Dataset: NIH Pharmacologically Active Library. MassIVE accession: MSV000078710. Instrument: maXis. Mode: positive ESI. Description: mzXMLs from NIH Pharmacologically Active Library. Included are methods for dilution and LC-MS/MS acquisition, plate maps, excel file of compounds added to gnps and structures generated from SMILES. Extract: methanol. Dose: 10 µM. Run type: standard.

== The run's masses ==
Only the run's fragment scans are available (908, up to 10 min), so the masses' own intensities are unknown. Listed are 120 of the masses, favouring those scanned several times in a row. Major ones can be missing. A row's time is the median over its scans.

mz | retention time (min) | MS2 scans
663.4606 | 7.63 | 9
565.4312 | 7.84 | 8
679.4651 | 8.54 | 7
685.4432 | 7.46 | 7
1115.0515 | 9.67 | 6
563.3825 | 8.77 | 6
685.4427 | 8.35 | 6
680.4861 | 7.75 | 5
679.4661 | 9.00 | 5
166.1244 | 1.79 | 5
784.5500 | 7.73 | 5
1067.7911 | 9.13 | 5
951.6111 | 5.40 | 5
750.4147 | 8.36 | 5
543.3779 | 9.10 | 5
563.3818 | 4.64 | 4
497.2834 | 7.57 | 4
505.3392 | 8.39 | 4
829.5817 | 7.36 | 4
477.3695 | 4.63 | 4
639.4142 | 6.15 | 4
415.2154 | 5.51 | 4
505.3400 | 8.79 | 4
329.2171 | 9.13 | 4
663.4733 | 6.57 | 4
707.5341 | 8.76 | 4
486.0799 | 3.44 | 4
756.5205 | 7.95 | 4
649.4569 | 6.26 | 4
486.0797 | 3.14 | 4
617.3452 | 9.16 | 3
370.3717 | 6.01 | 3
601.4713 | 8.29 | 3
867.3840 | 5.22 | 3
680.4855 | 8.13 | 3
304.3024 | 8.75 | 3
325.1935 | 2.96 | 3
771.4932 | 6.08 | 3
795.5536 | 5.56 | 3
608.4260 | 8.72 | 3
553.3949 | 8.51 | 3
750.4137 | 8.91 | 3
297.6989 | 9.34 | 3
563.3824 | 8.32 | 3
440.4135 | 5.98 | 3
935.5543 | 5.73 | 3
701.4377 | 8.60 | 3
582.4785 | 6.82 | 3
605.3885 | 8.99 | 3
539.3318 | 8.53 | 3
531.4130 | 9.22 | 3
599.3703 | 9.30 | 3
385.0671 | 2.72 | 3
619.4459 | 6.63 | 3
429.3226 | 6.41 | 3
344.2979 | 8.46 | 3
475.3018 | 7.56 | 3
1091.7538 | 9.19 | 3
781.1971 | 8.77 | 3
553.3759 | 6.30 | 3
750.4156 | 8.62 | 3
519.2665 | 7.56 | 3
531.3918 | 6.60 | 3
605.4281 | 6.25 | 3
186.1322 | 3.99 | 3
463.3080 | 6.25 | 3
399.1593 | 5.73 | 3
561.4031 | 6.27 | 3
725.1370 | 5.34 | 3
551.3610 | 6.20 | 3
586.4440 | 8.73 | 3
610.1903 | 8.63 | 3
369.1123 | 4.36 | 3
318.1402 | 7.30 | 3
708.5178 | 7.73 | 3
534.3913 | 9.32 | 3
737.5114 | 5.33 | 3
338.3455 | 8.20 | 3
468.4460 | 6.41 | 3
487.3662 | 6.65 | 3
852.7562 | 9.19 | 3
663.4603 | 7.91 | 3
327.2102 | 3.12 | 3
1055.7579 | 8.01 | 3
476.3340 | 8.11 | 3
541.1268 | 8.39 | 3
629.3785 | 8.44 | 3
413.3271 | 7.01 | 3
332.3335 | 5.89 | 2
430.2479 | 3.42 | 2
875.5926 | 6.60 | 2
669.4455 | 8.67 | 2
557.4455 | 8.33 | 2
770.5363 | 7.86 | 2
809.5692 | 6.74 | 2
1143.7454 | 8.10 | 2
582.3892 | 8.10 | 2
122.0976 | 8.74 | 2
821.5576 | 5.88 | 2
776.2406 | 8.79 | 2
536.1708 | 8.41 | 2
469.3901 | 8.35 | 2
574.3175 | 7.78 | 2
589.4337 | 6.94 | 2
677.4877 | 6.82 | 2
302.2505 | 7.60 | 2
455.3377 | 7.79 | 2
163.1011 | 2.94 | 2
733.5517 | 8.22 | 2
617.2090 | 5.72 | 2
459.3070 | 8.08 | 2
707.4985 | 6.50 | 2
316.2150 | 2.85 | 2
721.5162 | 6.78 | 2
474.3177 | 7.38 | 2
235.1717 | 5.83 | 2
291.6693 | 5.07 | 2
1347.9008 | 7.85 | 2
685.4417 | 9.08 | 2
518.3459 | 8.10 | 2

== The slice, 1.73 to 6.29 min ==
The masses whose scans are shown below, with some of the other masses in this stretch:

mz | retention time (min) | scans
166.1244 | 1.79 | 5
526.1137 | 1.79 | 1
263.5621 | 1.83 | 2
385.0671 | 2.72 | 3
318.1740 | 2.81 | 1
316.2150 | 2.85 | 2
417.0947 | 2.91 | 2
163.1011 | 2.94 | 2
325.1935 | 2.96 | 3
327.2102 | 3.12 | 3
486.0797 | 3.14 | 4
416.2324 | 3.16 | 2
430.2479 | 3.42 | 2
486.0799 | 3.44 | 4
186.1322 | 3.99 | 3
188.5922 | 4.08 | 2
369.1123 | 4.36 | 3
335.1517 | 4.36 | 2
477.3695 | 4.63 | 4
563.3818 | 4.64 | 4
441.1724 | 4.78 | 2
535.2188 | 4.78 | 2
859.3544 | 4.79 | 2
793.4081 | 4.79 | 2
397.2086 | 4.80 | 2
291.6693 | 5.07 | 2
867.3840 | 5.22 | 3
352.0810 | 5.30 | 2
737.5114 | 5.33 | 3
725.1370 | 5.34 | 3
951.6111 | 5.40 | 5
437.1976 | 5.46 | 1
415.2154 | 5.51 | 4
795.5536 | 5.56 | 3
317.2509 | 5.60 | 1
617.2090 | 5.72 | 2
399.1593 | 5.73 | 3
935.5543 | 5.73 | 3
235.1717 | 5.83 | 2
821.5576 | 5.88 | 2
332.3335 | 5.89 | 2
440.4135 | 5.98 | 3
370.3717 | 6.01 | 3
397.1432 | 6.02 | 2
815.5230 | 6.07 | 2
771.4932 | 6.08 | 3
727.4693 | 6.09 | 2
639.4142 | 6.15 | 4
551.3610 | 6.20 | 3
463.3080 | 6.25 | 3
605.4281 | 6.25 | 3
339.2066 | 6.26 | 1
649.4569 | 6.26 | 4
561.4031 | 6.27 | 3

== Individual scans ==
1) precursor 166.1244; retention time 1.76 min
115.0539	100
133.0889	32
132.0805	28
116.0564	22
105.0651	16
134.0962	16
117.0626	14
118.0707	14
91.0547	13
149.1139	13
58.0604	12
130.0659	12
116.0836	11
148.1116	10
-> Composition C10H16NO+; not identified further. Much of the strong signal is not assigned to this ion.

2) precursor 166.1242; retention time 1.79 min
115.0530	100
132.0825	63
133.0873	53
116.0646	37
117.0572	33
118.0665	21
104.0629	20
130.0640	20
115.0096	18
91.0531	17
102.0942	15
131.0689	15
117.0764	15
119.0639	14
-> Composition C10H16NO+; not identified further. Much of the strong signal is not assigned to this ion.

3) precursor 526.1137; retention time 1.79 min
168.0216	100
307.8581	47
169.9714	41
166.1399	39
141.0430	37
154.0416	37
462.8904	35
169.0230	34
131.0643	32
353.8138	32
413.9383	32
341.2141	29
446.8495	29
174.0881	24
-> Tentatively cefotiam, CN(C)CCn1nnnc1SCC1=C(C(=O)O)N2C(=O)C(NC(=O)Cc3csc(=N)[nH]3)C2SC1 or a related isomer (C18H23N9O4S3, [M+H]+). (p = 0.60).
Ranked candidates for C18H23N9O4S3 [M+H]+:
  cefotiam, CN(C)CCn1nnnc1SCC1=C(C(=O)O)N2C(=O)C(NC(=O)Cc3csc(=N)[nH]3)C2SC1: 47%
  not listed: 53%
Annotated peaks:
  131.0643 C5H11N2S+
  154.0416 C6H8N3S+
  168.0216 C6H6N3OS+
  169.9714 C6H4NOS2+

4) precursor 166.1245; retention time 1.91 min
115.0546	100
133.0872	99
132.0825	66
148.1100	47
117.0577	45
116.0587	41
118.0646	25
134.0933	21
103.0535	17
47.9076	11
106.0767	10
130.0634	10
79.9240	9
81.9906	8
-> Best ion formula, uncertain: C10H16NO+. This scan alone may not settle the call. Much of the strong signal is not assigned to this ion.

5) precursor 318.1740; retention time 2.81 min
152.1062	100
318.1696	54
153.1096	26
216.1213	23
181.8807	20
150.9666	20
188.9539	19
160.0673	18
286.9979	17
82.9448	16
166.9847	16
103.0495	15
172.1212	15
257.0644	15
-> Best ion formula, uncertain: C18H24NO4+. This scan alone may not settle the call. Much of the strong signal is not assigned to this ion.

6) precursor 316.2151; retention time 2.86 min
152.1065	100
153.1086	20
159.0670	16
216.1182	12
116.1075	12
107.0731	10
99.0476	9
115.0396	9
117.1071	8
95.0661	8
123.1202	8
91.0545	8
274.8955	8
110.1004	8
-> Best ion formula, uncertain: C16H30NO5+. This scan alone may not settle the call. (p = 0.71).
Ranked candidates:
  COC(=O)CCC(=O)OCCN1C(C)(C)CC(O)CC1(C)C as [M+H]+: 9%
  CCC=CC[N+](C)(CCOC)CCOC(=O)CCC(=O)OC as [M]+: 4%
  not listed: 87%
Annotated peaks:
  91.0545 C7H7+
  115.0396 C5H7O3+
  116.1075 C6H14NO+
  152.1065 C9H14NO+

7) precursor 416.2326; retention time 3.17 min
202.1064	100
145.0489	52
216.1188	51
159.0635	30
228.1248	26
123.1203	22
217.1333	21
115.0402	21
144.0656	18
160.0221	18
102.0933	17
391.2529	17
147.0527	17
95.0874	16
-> Ion C20H34NO8+, likely [M+H]+ of C20H33NO8; structure open. This scan alone may not settle the call. (p = 0.87).
Ranked candidates for C20H33NO8 [M+H]+:
  COC(=O)CCC(=O)OCCN1C(C)(C)CC(OC(=O)CCC(=O)O)CC1(C)C (in silico): 14%
  not listed: 86%
Annotated peaks:
  115.0402 C5H7O3+
  144.0656 C6H10NO3+
  145.0489 C6H9O4+
  159.0635 C7H11O4+
  160.0221 C5H6NO5+
  202.1064 C9H16NO4+
  228.1248 C11H18NO4+

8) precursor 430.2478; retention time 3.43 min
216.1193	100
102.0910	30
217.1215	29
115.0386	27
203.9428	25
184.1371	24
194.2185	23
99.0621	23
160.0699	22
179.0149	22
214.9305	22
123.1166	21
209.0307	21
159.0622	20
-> Composition C21H36NO8+; not identified further. This scan alone may not settle the call. Much of the strong signal is not assigned to this ion.

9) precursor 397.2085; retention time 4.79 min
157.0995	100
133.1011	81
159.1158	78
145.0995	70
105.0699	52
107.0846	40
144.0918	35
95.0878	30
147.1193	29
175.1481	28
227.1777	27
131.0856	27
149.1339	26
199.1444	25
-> Tentatively pregnenolone sulfate, CC(=O)C1CCC2C3CC=C4CC(OS(=O)(=O)O)CCC4(C)C3CCC12C or a related isomer (C21H32O5S, [M+H]+). (p = 0.56).
Ranked candidates for C21H32O5S [M+H]+:
  pregnenolone sulfate, CC(=O)C1CCC2C3CC=C4CC(OS(=O)(=O)O)CCC4(C)C3CCC12C: 10%
  not listed: 90%
Annotated peaks:
  105.0699 C8H9+
  107.0846 C8H11+
  131.0856 C10H11+
  133.1011 C10H13+
  145.0995 C11H13+
  147.1193 C8H19S+
  149.1339 C11H17+
  157.0995 C12H13+
  159.1158 C12H15+
  175.1481 C13H19+
  227.1777 C17H23+

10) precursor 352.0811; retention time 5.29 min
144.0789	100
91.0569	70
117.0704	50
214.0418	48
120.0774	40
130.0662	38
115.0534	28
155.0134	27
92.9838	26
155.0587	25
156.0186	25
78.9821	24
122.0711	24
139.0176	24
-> Tentatively TPCK, Cc1ccc(S(=O)(=O)NC(Cc2ccccc2)C(=O)CCl)cc1 or a related isomer (C17H18ClNO3S, [M+H]+). (p = 0.56).
Ranked candidates for C17H18ClNO3S [M+H]+:
  TPCK, Cc1ccc(S(=O)(=O)NC(Cc2ccccc2)C(=O)CCl)cc1: 35%
  not listed: 65%
Annotated peaks:
  91.0569 C4H11S+
  115.0534 C9H7+
  117.0704 C9H9+
  122.0711 C5H13ClN+
  144.0789 C10H10N+
  214.0418 C13H9ClN+

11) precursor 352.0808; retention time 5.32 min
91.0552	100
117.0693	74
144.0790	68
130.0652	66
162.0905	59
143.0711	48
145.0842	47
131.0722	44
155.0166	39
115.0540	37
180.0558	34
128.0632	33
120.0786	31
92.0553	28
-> Tentatively TPCK, Cc1ccc(S(=O)(=O)NC(Cc2ccccc2)C(=O)CCl)cc1 (C17H18ClNO3S, [M+H]+). (p = 0.58).
Ranked candidates for C17H18ClNO3S [M+H]+:
  TPCK, Cc1ccc(S(=O)(=O)NC(Cc2ccccc2)C(=O)CCl)cc1: 58%
  not listed: 42%
Annotated peaks:
  91.0552 C7H7+
  115.0540 C9H7+
  117.0693 C9H9+
  120.0786 C8H10N+
  130.0652 C9H8N+
  143.0711 C7H11O3+
  144.0790 C10H10N+
  145.0842 C7H13O3+
  155.0166 C7H7O2S+
  162.0905 C10H12NO+
  180.0558 C10H11ClN+

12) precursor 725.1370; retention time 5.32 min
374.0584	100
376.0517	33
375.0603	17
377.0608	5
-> Comes out with scan 10, and together they fit one molecule, C17H18ClNO3S, as [M+H]+ there and [2M+Na]+ here. [2M+Na]+ of C17H18ClNO3S; probably TPCK, Cc1ccc(S(=O)(=O)NC(Cc2ccccc2)C(=O)CCl)cc1 or a near isomer. Another ion of the same compound would help confirm this. (p = 0.71)

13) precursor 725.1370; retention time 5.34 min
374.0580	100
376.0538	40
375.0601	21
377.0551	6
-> Elutes with scan 10, and together they fit one molecule, C17H18ClNO3S, as [M+H]+ there and [2M+Na]+ here. Tentatively TPCK, Cc1ccc(S(=O)(=O)NC(Cc2ccccc2)C(=O)CCl)cc1 or a related isomer (C17H18ClNO3S, [2M+Na]+). Another ion of the same compound would help confirm this. (p = 0.64)

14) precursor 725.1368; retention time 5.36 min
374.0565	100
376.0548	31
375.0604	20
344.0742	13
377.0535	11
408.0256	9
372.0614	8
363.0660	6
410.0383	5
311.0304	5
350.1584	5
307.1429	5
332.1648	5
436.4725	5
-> Elutes with scan 10, and together they fit one molecule, C17H18ClNO3S, as [M+H]+ there and [2M+Na]+ here. Tentatively TPCK, Cc1ccc(S(=O)(=O)NC(Cc2ccccc2)C(=O)CCl)cc1 or a related isomer (C17H18ClNO3S, [2M+Na]+). Another ion of the same compound would help confirm this. (p = 0.52)

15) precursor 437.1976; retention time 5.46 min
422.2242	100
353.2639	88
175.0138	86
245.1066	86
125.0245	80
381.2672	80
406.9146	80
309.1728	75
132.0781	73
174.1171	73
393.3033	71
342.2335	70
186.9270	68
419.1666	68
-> Best ion formula, uncertain: C24H30NaO6+. Another ion of the same compound would help confirm this. Much of the strong signal is not assigned to this ion.

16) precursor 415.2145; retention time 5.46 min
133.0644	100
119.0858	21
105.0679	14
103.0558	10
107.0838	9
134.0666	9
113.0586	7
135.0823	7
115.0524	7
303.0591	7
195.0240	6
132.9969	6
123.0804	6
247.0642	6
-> Best ion formula, uncertain: C22H32NaO6+. This scan alone may not settle the call. (p = 0.73).
Ranked candidates for C22H32O6 [M+Na]+:
  CC(=O)OCC(=CC(=O)O)CCC1C(C=O)=CC(O)C2C(C)(C)CCCC12C: 21%
  not listed: 79%
Annotated peaks:
  103.0558 C8H7+
  119.0858 C9H11+
  123.0804 C8H11O+
  133.0644 C9H9O+

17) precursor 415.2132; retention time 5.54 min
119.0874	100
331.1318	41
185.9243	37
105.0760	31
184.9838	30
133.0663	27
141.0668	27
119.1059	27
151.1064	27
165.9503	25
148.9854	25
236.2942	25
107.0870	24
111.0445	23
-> Best ion formula, uncertain: C24H31O6+. This scan alone may not settle the call. Much of the strong signal is not assigned to this ion.

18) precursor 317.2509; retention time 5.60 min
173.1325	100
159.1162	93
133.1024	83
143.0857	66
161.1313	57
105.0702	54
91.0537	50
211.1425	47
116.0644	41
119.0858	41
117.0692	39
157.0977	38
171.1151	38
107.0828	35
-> Best ion formula, uncertain: C21H33O2+. (p = 0.68).
Ranked candidates for C21H32O2 [M+H]+:
  5beta-pregnan-3,20-dione, CC(=O)C1CCC2C3CCC4CC(=O)CCC4(C)C3CCC12C: 20%
  not listed: 80%
Annotated peaks:
  91.0537 C7H7+
  105.0702 C8H9+
  117.0692 C9H9+
  119.0858 C9H11+
  133.1024 C10H13+
  143.0857 C11H11+
  159.1162 C12H15+
  161.1313 C12H17+
  171.1151 C13H15+
  173.1325 C13H17+

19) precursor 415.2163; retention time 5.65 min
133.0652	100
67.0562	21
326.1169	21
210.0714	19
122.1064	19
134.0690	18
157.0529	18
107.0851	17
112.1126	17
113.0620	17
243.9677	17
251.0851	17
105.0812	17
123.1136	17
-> Best ion formula, uncertain: C24H31O6+. This scan alone may not settle the call. Much of the strong signal is not assigned to this ion.

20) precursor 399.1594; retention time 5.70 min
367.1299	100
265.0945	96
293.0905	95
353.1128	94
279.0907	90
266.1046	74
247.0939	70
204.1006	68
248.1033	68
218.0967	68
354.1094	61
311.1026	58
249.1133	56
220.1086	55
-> Best ion formula, uncertain: C21H23N2O6+. (p = 0.58).
Ranked candidates for C21H22N2O6 [M+H]+:
  C#CCN1C(C)=C(C(=O)OC)C(c2cccc([N+](=O)[O-])c2)C(C(=O)OCC)=C1C: 38%
  not listed: 62%
Annotated peaks:
  204.1006 C12H14NO2+
  218.0967 C16H12N+
  249.1133 C14H17O4+
  265.0945 C16H13N2O2+
  279.0907 C20H11N2+
  293.0905 C17H13N2O3+
  311.1026 C17H15N2O4+ (loss of C4H8O2)
  353.1128 C19H17N2O5+ (loss of C2H6O)
  367.1299 C20H19N2O5+ (loss of CH4O)

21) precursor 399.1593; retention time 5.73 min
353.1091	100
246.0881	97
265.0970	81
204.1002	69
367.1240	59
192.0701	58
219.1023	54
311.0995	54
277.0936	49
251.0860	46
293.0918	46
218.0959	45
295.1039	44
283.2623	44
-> Best ion formula, uncertain: C21H23N2O6+. (p = 0.58).
Ranked candidates for C21H22N2O6 [M+H]+:
  C#CCN1C(C)=C(C(=O)OC)C(c2cccc([N+](=O)[O-])c2)C(C(=O)OCC)=C1C: 31%
  not listed: 69%
Annotated peaks:
  204.1002 C12H14NO2+
  218.0959 C16H12N+
  219.1023 C13H15O3+
  251.0860 C20H11+
  265.0970 C16H13N2O2+
  293.0918 C17H13N2O3+
  311.0995 C17H15N2O4+ (loss of C4H8O2)
  353.1091 C19H17N2O5+ (loss of C2H6O)
  367.1240 C20H19N2O5+ (loss of CH4O)

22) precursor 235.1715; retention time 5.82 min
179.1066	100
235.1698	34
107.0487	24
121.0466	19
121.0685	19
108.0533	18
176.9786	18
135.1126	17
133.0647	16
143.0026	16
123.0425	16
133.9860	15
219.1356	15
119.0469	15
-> Best ion formula, uncertain: C15H23O2+.

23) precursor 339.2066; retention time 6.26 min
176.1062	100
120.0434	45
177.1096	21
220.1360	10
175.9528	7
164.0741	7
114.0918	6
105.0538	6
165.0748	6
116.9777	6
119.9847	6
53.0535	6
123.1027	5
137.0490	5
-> Best ion formula, uncertain: C21H27N2O2+. (p = 0.57).
Annotated peaks:
  114.0918 C6H12NO+
  120.0434 C7H6NO+
  176.1062 C11H14NO+

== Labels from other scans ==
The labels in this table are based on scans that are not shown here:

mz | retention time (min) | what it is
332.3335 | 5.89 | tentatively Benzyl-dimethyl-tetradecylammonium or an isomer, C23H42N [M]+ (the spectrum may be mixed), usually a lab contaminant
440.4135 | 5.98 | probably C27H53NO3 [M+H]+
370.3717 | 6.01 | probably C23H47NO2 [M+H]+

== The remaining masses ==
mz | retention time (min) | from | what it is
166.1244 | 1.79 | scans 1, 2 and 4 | probably C10H16NO+ (the spectrum may be mixed)
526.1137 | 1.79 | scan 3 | tentatively cefotiam or an isomer, C18H23N9O4S3 [M+H]+
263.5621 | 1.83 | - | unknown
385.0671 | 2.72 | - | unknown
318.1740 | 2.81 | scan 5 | tentatively C18H24NO4+ (the spectrum may be mixed)
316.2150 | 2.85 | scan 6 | tentatively C16H30NO5+
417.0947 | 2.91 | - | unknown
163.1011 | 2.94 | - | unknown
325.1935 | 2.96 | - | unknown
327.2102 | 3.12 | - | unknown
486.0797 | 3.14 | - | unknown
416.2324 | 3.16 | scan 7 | probably C20H33NO8 [M+H]+
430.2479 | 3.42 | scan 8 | probably C21H36NO8+ (the spectrum may be mixed)
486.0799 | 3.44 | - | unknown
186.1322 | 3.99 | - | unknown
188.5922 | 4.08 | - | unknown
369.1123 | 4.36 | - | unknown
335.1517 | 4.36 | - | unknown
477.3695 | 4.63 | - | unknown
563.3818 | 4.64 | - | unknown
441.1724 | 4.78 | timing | probably [M+2Na-H]+ of the molecule that gives 397.2086 (tentatively pregnenolone sulfate or an isomer)
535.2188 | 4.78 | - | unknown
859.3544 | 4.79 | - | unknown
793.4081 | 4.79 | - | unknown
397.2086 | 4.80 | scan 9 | tentatively pregnenolone sulfate or an isomer, C21H32O5S [M+H]+
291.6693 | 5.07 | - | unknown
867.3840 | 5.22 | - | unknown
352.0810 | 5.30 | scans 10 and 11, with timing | probably [M+H]+ of the molecule that gives 725.1370 (likely TPCK or an isomer)
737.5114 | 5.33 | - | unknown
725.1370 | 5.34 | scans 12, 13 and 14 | likely TPCK or an isomer, C17H18ClNO3S [2M+Na]+
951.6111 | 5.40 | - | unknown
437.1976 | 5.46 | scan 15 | tentatively C24H30NaO6+ (the spectrum may be mixed)
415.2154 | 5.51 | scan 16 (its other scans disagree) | tentatively C22H32NaO6+
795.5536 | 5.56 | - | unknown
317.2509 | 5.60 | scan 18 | tentatively C21H33O2+
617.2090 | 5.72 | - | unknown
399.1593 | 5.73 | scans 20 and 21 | tentatively C21H23N2O6+
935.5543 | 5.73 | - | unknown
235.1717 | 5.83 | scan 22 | tentatively C15H23O2+
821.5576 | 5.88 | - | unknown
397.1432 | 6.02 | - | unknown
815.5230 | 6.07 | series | probably a PEG-type polymer or detergent, in a series 44.026 Da apart in neutral mass
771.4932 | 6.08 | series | probably a PEG-type polymer or detergent, in a series 44.026 Da apart in neutral mass
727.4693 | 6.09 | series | probably a PEG-type polymer or detergent, in a series 44.026 Da apart in neutral mass
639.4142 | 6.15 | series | probably a PEG-type polymer or detergent, in a series 44.026 Da apart in neutral mass
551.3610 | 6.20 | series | probably a PEG-type polymer or detergent, in a series 44.026 Da apart in neutral mass
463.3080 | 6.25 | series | probably a PEG-type polymer or detergent, in a series 44.026 Da apart in neutral mass
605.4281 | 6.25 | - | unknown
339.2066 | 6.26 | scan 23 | tentatively C21H27N2O2+
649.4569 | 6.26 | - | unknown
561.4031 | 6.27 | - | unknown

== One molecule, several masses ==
- At 4.80 min, 2 masses probably come from one molecule, tentatively pregnenolone sulfate or an isomer (C21H32O5S): 397.2086 [M+H]+ and 441.1724 [M+2Na-H]+.
- At 5.34 min, 2 masses probably come from one molecule, likely TPCK or an isomer (C17H18ClNO3S): 725.1370 [2M+Na]+ and 352.0810 [M+H]+.